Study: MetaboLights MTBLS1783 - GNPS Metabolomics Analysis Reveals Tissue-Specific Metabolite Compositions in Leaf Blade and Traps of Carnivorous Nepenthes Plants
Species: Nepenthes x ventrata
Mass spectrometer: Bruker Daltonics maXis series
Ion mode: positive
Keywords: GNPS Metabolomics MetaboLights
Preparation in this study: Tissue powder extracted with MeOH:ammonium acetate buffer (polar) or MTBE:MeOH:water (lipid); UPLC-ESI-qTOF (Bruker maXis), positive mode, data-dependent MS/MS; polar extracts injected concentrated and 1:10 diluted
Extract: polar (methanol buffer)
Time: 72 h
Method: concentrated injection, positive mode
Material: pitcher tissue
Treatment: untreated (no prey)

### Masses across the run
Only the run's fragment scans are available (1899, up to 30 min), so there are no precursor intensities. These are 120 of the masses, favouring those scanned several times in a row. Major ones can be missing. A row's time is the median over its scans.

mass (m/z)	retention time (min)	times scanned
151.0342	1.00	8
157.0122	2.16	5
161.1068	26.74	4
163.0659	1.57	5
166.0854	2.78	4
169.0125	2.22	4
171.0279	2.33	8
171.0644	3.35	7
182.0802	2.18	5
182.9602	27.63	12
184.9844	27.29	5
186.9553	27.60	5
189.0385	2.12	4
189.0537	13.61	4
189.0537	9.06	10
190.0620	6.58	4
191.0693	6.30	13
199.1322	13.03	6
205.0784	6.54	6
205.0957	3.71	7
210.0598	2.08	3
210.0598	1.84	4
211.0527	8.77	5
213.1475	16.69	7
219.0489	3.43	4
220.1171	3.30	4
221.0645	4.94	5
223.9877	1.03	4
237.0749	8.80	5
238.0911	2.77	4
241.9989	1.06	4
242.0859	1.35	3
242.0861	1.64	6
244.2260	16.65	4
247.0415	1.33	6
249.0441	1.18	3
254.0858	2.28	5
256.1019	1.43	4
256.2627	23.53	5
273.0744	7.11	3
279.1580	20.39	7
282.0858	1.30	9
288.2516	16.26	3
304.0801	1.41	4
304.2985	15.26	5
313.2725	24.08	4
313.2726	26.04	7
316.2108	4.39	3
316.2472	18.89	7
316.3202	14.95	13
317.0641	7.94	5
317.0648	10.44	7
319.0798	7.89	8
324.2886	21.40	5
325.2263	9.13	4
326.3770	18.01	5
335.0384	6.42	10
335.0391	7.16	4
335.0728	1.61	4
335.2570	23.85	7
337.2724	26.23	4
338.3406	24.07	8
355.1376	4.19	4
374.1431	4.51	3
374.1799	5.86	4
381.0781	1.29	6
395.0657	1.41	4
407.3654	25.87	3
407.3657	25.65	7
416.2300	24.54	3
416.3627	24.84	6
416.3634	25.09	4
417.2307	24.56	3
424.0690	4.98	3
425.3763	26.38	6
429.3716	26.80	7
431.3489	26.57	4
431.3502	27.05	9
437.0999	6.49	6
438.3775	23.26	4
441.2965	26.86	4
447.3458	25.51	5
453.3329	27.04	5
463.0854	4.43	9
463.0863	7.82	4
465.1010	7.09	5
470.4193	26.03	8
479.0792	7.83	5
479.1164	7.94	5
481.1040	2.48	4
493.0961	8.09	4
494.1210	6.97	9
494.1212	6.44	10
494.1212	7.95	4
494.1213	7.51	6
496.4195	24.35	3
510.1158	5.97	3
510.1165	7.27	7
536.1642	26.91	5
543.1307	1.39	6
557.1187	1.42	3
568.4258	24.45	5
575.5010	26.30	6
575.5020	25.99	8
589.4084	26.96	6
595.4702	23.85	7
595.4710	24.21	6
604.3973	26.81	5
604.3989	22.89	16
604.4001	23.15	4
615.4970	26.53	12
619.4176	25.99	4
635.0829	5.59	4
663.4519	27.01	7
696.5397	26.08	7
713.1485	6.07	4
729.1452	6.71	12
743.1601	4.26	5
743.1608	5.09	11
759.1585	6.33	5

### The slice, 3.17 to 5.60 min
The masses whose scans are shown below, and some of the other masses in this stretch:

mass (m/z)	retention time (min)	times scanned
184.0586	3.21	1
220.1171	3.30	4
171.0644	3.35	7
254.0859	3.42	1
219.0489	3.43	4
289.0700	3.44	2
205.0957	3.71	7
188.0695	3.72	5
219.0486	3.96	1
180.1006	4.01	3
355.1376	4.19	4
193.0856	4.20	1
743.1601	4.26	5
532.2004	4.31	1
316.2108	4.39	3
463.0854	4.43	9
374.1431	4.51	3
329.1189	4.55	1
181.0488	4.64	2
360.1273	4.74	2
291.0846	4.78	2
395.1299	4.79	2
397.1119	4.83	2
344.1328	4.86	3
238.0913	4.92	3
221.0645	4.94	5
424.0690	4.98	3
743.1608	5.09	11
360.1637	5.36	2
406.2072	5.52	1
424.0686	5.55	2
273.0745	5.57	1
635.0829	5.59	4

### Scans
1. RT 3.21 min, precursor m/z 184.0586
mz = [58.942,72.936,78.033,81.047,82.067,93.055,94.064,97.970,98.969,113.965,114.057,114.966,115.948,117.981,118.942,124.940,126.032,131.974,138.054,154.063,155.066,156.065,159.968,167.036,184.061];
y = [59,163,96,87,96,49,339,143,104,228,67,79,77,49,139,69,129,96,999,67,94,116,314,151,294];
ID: Composition C8H10NO4+; not identified further. A better scan would help confirm this.

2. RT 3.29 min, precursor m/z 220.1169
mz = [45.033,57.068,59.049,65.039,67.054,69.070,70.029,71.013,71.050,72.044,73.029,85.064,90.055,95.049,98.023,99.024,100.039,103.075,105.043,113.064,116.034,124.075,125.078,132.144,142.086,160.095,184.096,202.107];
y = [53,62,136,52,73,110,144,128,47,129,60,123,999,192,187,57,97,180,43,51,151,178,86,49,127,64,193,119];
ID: Formula C9H17NO5, ion [M+H]+. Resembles pantothenic acid (N(CCC(=O)O)C(=O)C(O)C(C)(C)CO) but not peak for peak; possibly an isomer.
Peaks: m/z 202.107 C9H16NO4+; m/z 184.096 C9H14NO3+; m/z 142.086 C7H12NO2+; m/z 124.075 C7H10NO+; m/z 116.034 C4H6NO3+; m/z 103.075 C5H11O2+; m/z 100.039 C4H6NO2+; m/z 98.023 C4H4NO2+; m/z 95.049 C6H7O+; m/z 90.055 C3H8NO2+; m/z 85.064 C5H9O+; m/z 73.029 C3H5O2+; m/z 72.044 C3H6NO+; m/z 70.029 C3H4NO+; m/z 69.070 C5H9+; m/z 67.054 C5H7+; m/z 59.049 C3H7O+

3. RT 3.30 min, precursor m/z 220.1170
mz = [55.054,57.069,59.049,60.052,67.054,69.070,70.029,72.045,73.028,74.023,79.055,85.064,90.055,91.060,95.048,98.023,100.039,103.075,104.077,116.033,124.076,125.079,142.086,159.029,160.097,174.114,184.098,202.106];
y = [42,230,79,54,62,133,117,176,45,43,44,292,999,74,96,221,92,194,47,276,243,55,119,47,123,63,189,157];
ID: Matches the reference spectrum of pantothenic acid. Formula C9H17NO5, ion [M+H]+, structure CC(C)(CO)C(O)C(=O)NCCC(=O)O. Class: Organic oxygen compounds > Organooxygen compounds.
Peaks: m/z 202.106 C9H16NO4+; m/z 160.097 C7H14NO3+ from *CNC(=O)C(O)C(C)(C)CO; m/z 142.086 C7H12NO2+; m/z 124.076 C7H10NO+; m/z 116.033 C4H6NO3+ from *C(=O)NCCC(=O)O; m/z 103.075 C5H11O2+ from *C(O)C(C)(C)CO; m/z 100.039 C4H6NO2+; m/z 98.023 C4H4NO2+; m/z 95.048 C6H7O+; m/z 90.055 C3H8NO2+; m/z 85.064 C5H9O+; m/z 74.023 C2H4NO2+; m/z 73.028 C3H5O2+; m/z 72.045 C3H6NO+; m/z 70.029 C3H4NO+; m/z 69.070 C5H9+; m/z 67.054 C5H7+; m/z 59.049 C3H7O+; m/z 57.069 C4H9+

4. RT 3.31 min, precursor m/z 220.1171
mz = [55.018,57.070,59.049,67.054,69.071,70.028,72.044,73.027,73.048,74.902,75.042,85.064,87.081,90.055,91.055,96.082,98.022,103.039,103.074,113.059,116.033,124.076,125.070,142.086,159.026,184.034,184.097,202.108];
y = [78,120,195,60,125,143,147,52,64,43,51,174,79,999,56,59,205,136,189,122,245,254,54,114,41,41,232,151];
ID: [M+H]+ of C9H17NO5. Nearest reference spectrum pantothenic acid, CC(C)(CO)C(O)C(=O)NCCC(=O)O; the fit is partial, so an isomer is as likely. Compound class: Organic oxygen compounds > Organooxygen compounds.
Peaks: m/z 202.108 C9H16NO4+; m/z 184.097 C9H14NO3+; m/z 142.086 C7H12NO2+; m/z 124.076 C7H10NO+; m/z 116.033 C4H6NO3+; m/z 113.059 C6H9O2+; m/z 103.074 C5H11O2+; m/z 90.055 C3H8NO2+; m/z 85.064 C5H9O+; m/z 72.044 C3H6NO+; m/z 70.028 C3H4NO+; m/z 67.054 C5H7+; m/z 59.049 C3H7O+; m/z 57.070 C4H9+; m/z 55.018 C3H3O+

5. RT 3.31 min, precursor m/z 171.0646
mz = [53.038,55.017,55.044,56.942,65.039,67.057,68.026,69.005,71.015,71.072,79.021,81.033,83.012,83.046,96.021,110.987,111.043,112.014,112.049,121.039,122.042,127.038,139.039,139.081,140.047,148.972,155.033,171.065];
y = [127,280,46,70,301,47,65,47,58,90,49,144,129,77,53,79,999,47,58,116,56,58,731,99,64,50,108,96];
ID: Ion C8H11O4+, likely [M+H]+ of C8H10O4; structure open. Class: Phenols.
Peaks: m/z 171.065 precursor; m/z 155.033 C7H7O4+; m/z 139.039 C7H7O3+; m/z 127.038 C6H7O3+; m/z 111.043 C6H7O2+; m/z 83.012 C4H3O2+; m/z 81.033 C5H5O+; m/z 65.039 C5H5+; m/z 55.017 C3H3O+; m/z 53.038 C4H5+

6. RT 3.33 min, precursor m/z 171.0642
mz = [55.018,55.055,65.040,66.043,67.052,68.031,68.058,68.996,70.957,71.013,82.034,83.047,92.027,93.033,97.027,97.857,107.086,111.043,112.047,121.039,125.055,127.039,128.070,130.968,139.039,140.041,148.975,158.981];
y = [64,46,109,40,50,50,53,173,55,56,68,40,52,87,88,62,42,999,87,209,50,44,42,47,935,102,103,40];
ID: Ion C8H11O4+, likely [M+H]+ of C8H10O4; structure open. A better scan would help confirm this.
Peaks: m/z 139.039 C7H7O3+; m/z 127.039 C6H7O3+; m/z 111.043 C6H7O2+; m/z 97.027 C5H5O2+; m/z 93.033 C6H5O+; m/z 71.013 C3H3O2+; m/z 68.996 C3HO2+; m/z 55.055 C4H7+; m/z 55.018 C3H3O+

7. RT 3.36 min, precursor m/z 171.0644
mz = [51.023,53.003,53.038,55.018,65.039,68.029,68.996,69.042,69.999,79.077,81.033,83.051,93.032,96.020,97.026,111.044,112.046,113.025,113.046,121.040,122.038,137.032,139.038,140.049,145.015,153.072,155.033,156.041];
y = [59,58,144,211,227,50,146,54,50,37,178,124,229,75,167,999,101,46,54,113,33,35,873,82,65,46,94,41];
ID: Ion C8H11O4+, likely [M+H]+ of C8H10O4; structure open. Class: Phenols.
Peaks: m/z 155.033 C7H7O4+; m/z 139.038 C7H7O3+; m/z 111.044 C6H7O2+; m/z 81.033 C5H5O+; m/z 68.996 C3HO2+; m/z 65.039 C5H5+; m/z 55.018 C3H3O+; m/z 53.038 C4H5+; m/z 53.003 C3HO+; m/z 51.023 C4H3+

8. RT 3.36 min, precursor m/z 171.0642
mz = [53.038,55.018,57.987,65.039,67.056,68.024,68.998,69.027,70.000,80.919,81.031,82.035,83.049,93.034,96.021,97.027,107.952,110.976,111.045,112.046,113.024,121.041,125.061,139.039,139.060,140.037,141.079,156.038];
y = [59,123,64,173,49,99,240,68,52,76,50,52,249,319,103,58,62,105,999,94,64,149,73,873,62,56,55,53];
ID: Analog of 2,6-Dimethoxy-4-methylphenol (COc1cc(C)cc(OC)c1O); mass difference +1.9793, +O -CH2. 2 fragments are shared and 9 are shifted. Formula C8H10O4, [M+H]+. Treat the relationship as a lead only.
Peaks: m/z 139.039 C7H7O3+; m/z 111.045 C6H7O2+; m/z 97.027 C5H5O2+; m/z 96.021 C5H4O2+•; m/z 93.034 C6H5O+; m/z 83.049 C5H7O+; m/z 65.039 C5H5+; m/z 55.018 C3H3O+; m/z 53.038 C4H5+

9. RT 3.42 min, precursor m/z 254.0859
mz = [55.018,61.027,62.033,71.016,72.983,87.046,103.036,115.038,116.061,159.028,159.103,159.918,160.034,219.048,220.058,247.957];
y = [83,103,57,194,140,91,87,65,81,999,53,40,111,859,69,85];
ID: Tentative composition C8H16NO8+. A better scan would help confirm this.
Peaks: m/z 219.048 C8H11O7+; m/z 159.028 C6H7O5+; m/z 115.038 C5H7O3+; m/z 55.018 C3H3O+

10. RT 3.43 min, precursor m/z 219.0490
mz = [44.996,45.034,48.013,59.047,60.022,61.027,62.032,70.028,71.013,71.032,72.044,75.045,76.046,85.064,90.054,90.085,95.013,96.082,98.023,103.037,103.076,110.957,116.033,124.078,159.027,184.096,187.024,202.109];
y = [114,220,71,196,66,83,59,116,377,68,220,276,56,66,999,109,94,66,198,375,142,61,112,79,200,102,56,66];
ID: Composition C8H11O7+; not identified further. A better scan would help confirm this. Some main peaks are unassigned, so the spectrum may be mixed.

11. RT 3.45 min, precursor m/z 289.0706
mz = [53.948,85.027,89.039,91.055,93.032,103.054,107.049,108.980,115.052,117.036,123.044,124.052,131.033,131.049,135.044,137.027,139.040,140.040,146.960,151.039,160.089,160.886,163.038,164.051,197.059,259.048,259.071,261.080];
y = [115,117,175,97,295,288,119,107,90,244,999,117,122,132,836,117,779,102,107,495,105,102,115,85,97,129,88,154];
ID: Ion C15H13O6+, likely [M+H]+ of C15H12O6; structure open.
Peaks: m/z 197.059 C13H9O2+; m/z 163.038 C9H7O3+; m/z 151.039 C8H7O3+; m/z 135.044 C8H7O2+; m/z 131.049 C9H7O+; m/z 131.033 C5H7O4+; m/z 124.052 C7H8O2+•; m/z 123.044 C7H7O2+; m/z 107.049 C7H7O+; m/z 103.054 C8H7+; m/z 93.032 C6H5O+; m/z 91.055 C7H7+; m/z 89.039 C7H5+; m/z 85.027 C4H5O2+
Candidates for C15H12O6 [M+H]+, with the chance of each: 13% O=C1Cc2c(O)cc(O)cc2OC1c1ccc(O)c(O)c1; 6% 2-(3,4-dihydroxyphenyl)-4H-chromene-4,5,7-triol, Oc1cc(O)c2c(c1)OC(c1ccc(O)c(O)c1)=CC2O; 3% 4-(5,7-dihydroxy-2H-chromen-3-yl)benzene-1,2,3-triol, Oc1cc(O)c2c(c1)OCC(c1ccc(O)c(O)c1O)=C2; 78% something else

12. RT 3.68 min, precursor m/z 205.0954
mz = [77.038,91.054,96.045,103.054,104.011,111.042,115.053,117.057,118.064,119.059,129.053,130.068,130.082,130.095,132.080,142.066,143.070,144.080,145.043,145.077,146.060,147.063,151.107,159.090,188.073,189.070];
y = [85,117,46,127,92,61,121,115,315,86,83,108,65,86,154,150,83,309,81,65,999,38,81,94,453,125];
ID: Ion C11H13N2O2+, likely [M+H]+ of C11H12N2O2; structure open.
Peaks: m/z 159.090 C10H11N2+; m/z 146.060 C9H8NO+; m/z 144.080 C10H10N+; m/z 132.080 C9H10N+; m/z 119.059 C7H7N2+; m/z 118.064 C8H8N+; m/z 117.057 C8H7N+•; m/z 115.053 C9H7+; m/z 103.054 C8H7+; m/z 96.045 C5H6NO+; m/z 91.054 C7H7+; m/z 77.038 C6H5+

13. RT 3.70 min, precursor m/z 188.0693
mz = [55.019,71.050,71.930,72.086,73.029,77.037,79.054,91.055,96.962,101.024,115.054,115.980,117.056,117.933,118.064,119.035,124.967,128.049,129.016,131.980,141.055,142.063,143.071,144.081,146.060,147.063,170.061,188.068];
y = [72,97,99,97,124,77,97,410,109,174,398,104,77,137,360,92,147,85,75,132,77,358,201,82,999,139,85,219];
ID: Elutes with scan 12, and the two masses fit one molecule, C11H12N2O2, as [M+H]+ there and [M+H-NH3]+ here. The ion is then C11H10NO2+.
Peaks: m/z 188.068 precursor; m/z 146.060 C9H8NO+; m/z 144.081 C10H10N+; m/z 128.049 C9H6N+; m/z 118.064 C8H8N+; m/z 115.054 C9H7+; m/z 91.055 C7H7+; m/z 79.054 C6H7+; m/z 77.037 C6H5+; m/z 73.029 C3H5O2+

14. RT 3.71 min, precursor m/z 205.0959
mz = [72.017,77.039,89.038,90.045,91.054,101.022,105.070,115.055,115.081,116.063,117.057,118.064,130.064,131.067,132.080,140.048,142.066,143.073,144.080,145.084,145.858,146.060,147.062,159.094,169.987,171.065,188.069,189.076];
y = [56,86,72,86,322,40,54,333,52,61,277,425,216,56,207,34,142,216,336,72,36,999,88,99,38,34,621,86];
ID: Ion C11H13N2O2+, likely [M+H]+ of C11H12N2O2; structure open.
Peaks: m/z 188.069 C11H10NO2+; m/z 146.060 C9H8NO+; m/z 144.080 C10H10N+; m/z 143.073 C10H9N+•; m/z 132.080 C9H10N+; m/z 130.064 C9H8N+; m/z 118.064 C8H8N+; m/z 117.057 C8H7N+•; m/z 105.070 C8H9+; m/z 91.054 C7H7+; m/z 89.038 C7H5+; m/z 77.039 C6H5+
Candidates for C11H12N2O2 [M+H]+, with the chance of each: 42% Tryptophan, NC(Cc1c[nH]c2ccccc12)C(=O)O; 58% something else

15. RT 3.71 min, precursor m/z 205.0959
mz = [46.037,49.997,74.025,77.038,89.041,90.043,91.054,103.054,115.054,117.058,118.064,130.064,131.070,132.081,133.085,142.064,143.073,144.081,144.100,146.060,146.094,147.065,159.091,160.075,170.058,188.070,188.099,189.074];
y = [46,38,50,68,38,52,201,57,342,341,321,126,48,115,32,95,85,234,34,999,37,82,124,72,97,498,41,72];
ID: [M+H]+ of C11H12N2O2. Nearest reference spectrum Tryptophan, C(N)(Cc1c[nH]c2ccccc12)C(=O)O; the fit is partial, so an isomer is as likely. Belongs to Indoles and derivatives.
Peaks: m/z 188.070 C11H10NO2+; m/z 159.091 C10H11N2+; m/z 146.060 C9H8NO+; m/z 144.081 C10H10N+; m/z 142.064 C10H8N+; m/z 132.081 C9H10N+; m/z 130.064 C9H8N+; m/z 117.058 C8H7N+•; m/z 115.054 C9H7+; m/z 91.054 C7H7+

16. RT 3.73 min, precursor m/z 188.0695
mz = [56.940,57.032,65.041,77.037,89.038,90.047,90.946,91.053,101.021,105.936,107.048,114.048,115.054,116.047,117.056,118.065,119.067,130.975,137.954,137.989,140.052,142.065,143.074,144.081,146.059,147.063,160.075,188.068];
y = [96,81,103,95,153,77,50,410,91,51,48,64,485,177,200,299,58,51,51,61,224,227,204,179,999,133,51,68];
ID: Appears at about the same time as scan 15, and together they fit one molecule, C11H12N2O2, as [M+H]+ there and [M+H-NH3]+ here. So this ion is probably C11H10NO2+.
Peaks: m/z 188.068 precursor; m/z 160.075 C10H10NO+; m/z 146.059 C9H8NO+; m/z 144.081 C10H10N+; m/z 142.065 C10H8N+; m/z 118.065 C8H8N+; m/z 117.056 C8H7N+•; m/z 115.054 C9H7+; m/z 107.048 C7H7O+; m/z 91.053 C7H7+; m/z 89.038 C7H5+; m/z 77.037 C6H5+; m/z 57.032 C3H5O+

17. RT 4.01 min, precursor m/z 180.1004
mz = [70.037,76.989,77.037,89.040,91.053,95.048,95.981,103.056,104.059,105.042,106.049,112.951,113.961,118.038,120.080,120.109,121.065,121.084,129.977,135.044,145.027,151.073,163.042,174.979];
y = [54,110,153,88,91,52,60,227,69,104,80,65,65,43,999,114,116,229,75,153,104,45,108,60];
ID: Ion C10H14NO2+, likely [M+H]+ of C10H13NO2; structure open.
Peaks: m/z 135.044 C8H7O2+; m/z 121.065 C8H9O+; m/z 120.080 C8H10N+; m/z 91.053 C7H7+
Candidates for C10H13NO2 [M+H]+, with the chance of each: 22% Methyl l-phenylalaninate, COC(=O)C(N)Cc1ccccc1; 6% N-(1-hydroxy-2-phenylethyl)acetamide, CC(=O)NC(O)Cc1ccccc1; 72% something else

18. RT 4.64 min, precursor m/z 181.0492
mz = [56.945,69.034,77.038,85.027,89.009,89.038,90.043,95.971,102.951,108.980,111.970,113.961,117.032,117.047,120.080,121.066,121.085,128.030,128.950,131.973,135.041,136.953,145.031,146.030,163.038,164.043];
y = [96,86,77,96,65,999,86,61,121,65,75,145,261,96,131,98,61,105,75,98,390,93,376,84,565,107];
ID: Fragments with one fitting formula: 89.038 C7H5+, 77.038 C6H5+, 69.034 C4H5O+.

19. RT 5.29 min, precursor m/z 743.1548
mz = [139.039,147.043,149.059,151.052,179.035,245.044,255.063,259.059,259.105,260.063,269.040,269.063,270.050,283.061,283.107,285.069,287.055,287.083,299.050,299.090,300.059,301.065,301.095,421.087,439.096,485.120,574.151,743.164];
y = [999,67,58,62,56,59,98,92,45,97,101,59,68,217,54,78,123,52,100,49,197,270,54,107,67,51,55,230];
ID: Tentative composition C36H32NaO16+.
Peaks: m/z 743.164 precursor; m/z 421.087 C21H18NaO8+; m/z 300.059 C14H13NaO6+•; m/z 287.055 C15H11O6+; m/z 283.107 C19H16NaO+; m/z 283.061 C7H16NaO10+; m/z 269.040 C13H10NaO5+; m/z 259.059 C14H11O5+; m/z 255.063 C13H12NaO4+; m/z 245.044 C13H9O5+; m/z 149.059 C9H9O2+; m/z 139.039 C7H7O3+

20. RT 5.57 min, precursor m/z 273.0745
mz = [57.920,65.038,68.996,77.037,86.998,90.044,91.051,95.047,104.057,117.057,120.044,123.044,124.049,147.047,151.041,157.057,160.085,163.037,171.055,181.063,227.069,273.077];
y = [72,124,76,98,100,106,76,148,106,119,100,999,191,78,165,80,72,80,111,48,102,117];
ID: Composition C15H13O5+; not identified further.
Peaks: m/z 273.077 precursor; m/z 227.069 C14H11O3+; m/z 123.044 C7H7O2+; m/z 68.996 C3HO2+; m/z 65.038 C5H5+
Candidates for C15H12O5 [M+H]+, with the chance of each: 13% Glycinol, Oc1ccc2c(c1)OCC1(O)c3ccc(O)cc3OC21; 6% 3-(1,3-benzodioxol-5-yl)-2,3-dihydro-1,4-benzodioxin-6-ol, Oc1ccc2c(c1)OC(c1ccc3c(c1)OCO3)CO2; 81% something else

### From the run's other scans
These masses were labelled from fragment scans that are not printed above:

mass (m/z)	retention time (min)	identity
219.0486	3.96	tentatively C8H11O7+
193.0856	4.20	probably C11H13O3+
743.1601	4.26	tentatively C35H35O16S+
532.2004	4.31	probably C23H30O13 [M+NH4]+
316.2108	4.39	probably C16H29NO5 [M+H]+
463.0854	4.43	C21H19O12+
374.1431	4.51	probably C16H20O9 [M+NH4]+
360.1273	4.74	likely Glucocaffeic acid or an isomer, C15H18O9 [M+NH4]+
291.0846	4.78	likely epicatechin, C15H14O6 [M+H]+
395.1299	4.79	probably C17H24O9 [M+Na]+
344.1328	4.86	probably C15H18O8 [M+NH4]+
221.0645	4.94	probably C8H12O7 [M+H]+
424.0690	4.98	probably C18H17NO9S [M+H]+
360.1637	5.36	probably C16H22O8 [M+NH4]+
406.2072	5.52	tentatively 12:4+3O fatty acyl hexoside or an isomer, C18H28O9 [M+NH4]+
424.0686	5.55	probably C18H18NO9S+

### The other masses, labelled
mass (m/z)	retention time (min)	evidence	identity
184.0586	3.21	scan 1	probably C8H10NO4+
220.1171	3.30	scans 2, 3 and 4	putatively pantothenic acid, C9H17NO5 [M+H]+
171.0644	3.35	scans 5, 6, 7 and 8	probably C8H10O4 [M+H]+
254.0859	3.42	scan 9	tentatively C8H16NO8+
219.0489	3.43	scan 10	probably C8H11O7+ (the spectrum may be mixed)
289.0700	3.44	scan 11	probably C15H12O6 [M+H]+
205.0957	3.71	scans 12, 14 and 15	tentatively Tryptophan or an isomer, C11H12N2O2 [M+H]+
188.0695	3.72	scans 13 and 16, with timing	probably [M+H-NH3]+ of the molecule that gives 205.0957 (tentatively Tryptophan or an isomer)
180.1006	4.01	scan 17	probably C10H13NO2 [M+H]+
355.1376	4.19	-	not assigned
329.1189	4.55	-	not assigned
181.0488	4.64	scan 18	not assigned
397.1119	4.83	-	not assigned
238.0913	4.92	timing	probably [M+NH4]+ of the molecule that gives 221.0645 (C8H12O7)
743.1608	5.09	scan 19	tentatively C36H32NaO16+
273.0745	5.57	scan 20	C15H13O5+
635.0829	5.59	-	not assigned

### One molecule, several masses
- At 3.71 min, 2 masses probably come from one molecule, tentatively Tryptophan or an isomer (C11H12N2O2): 205.0957 [M+H]+ and 188.0695 [M+H-NH3]+.
- At 4.94 min, 2 masses probably come from one molecule, C8H12O7: 221.0645 [M+H]+ and 238.0913 [M+NH4]+.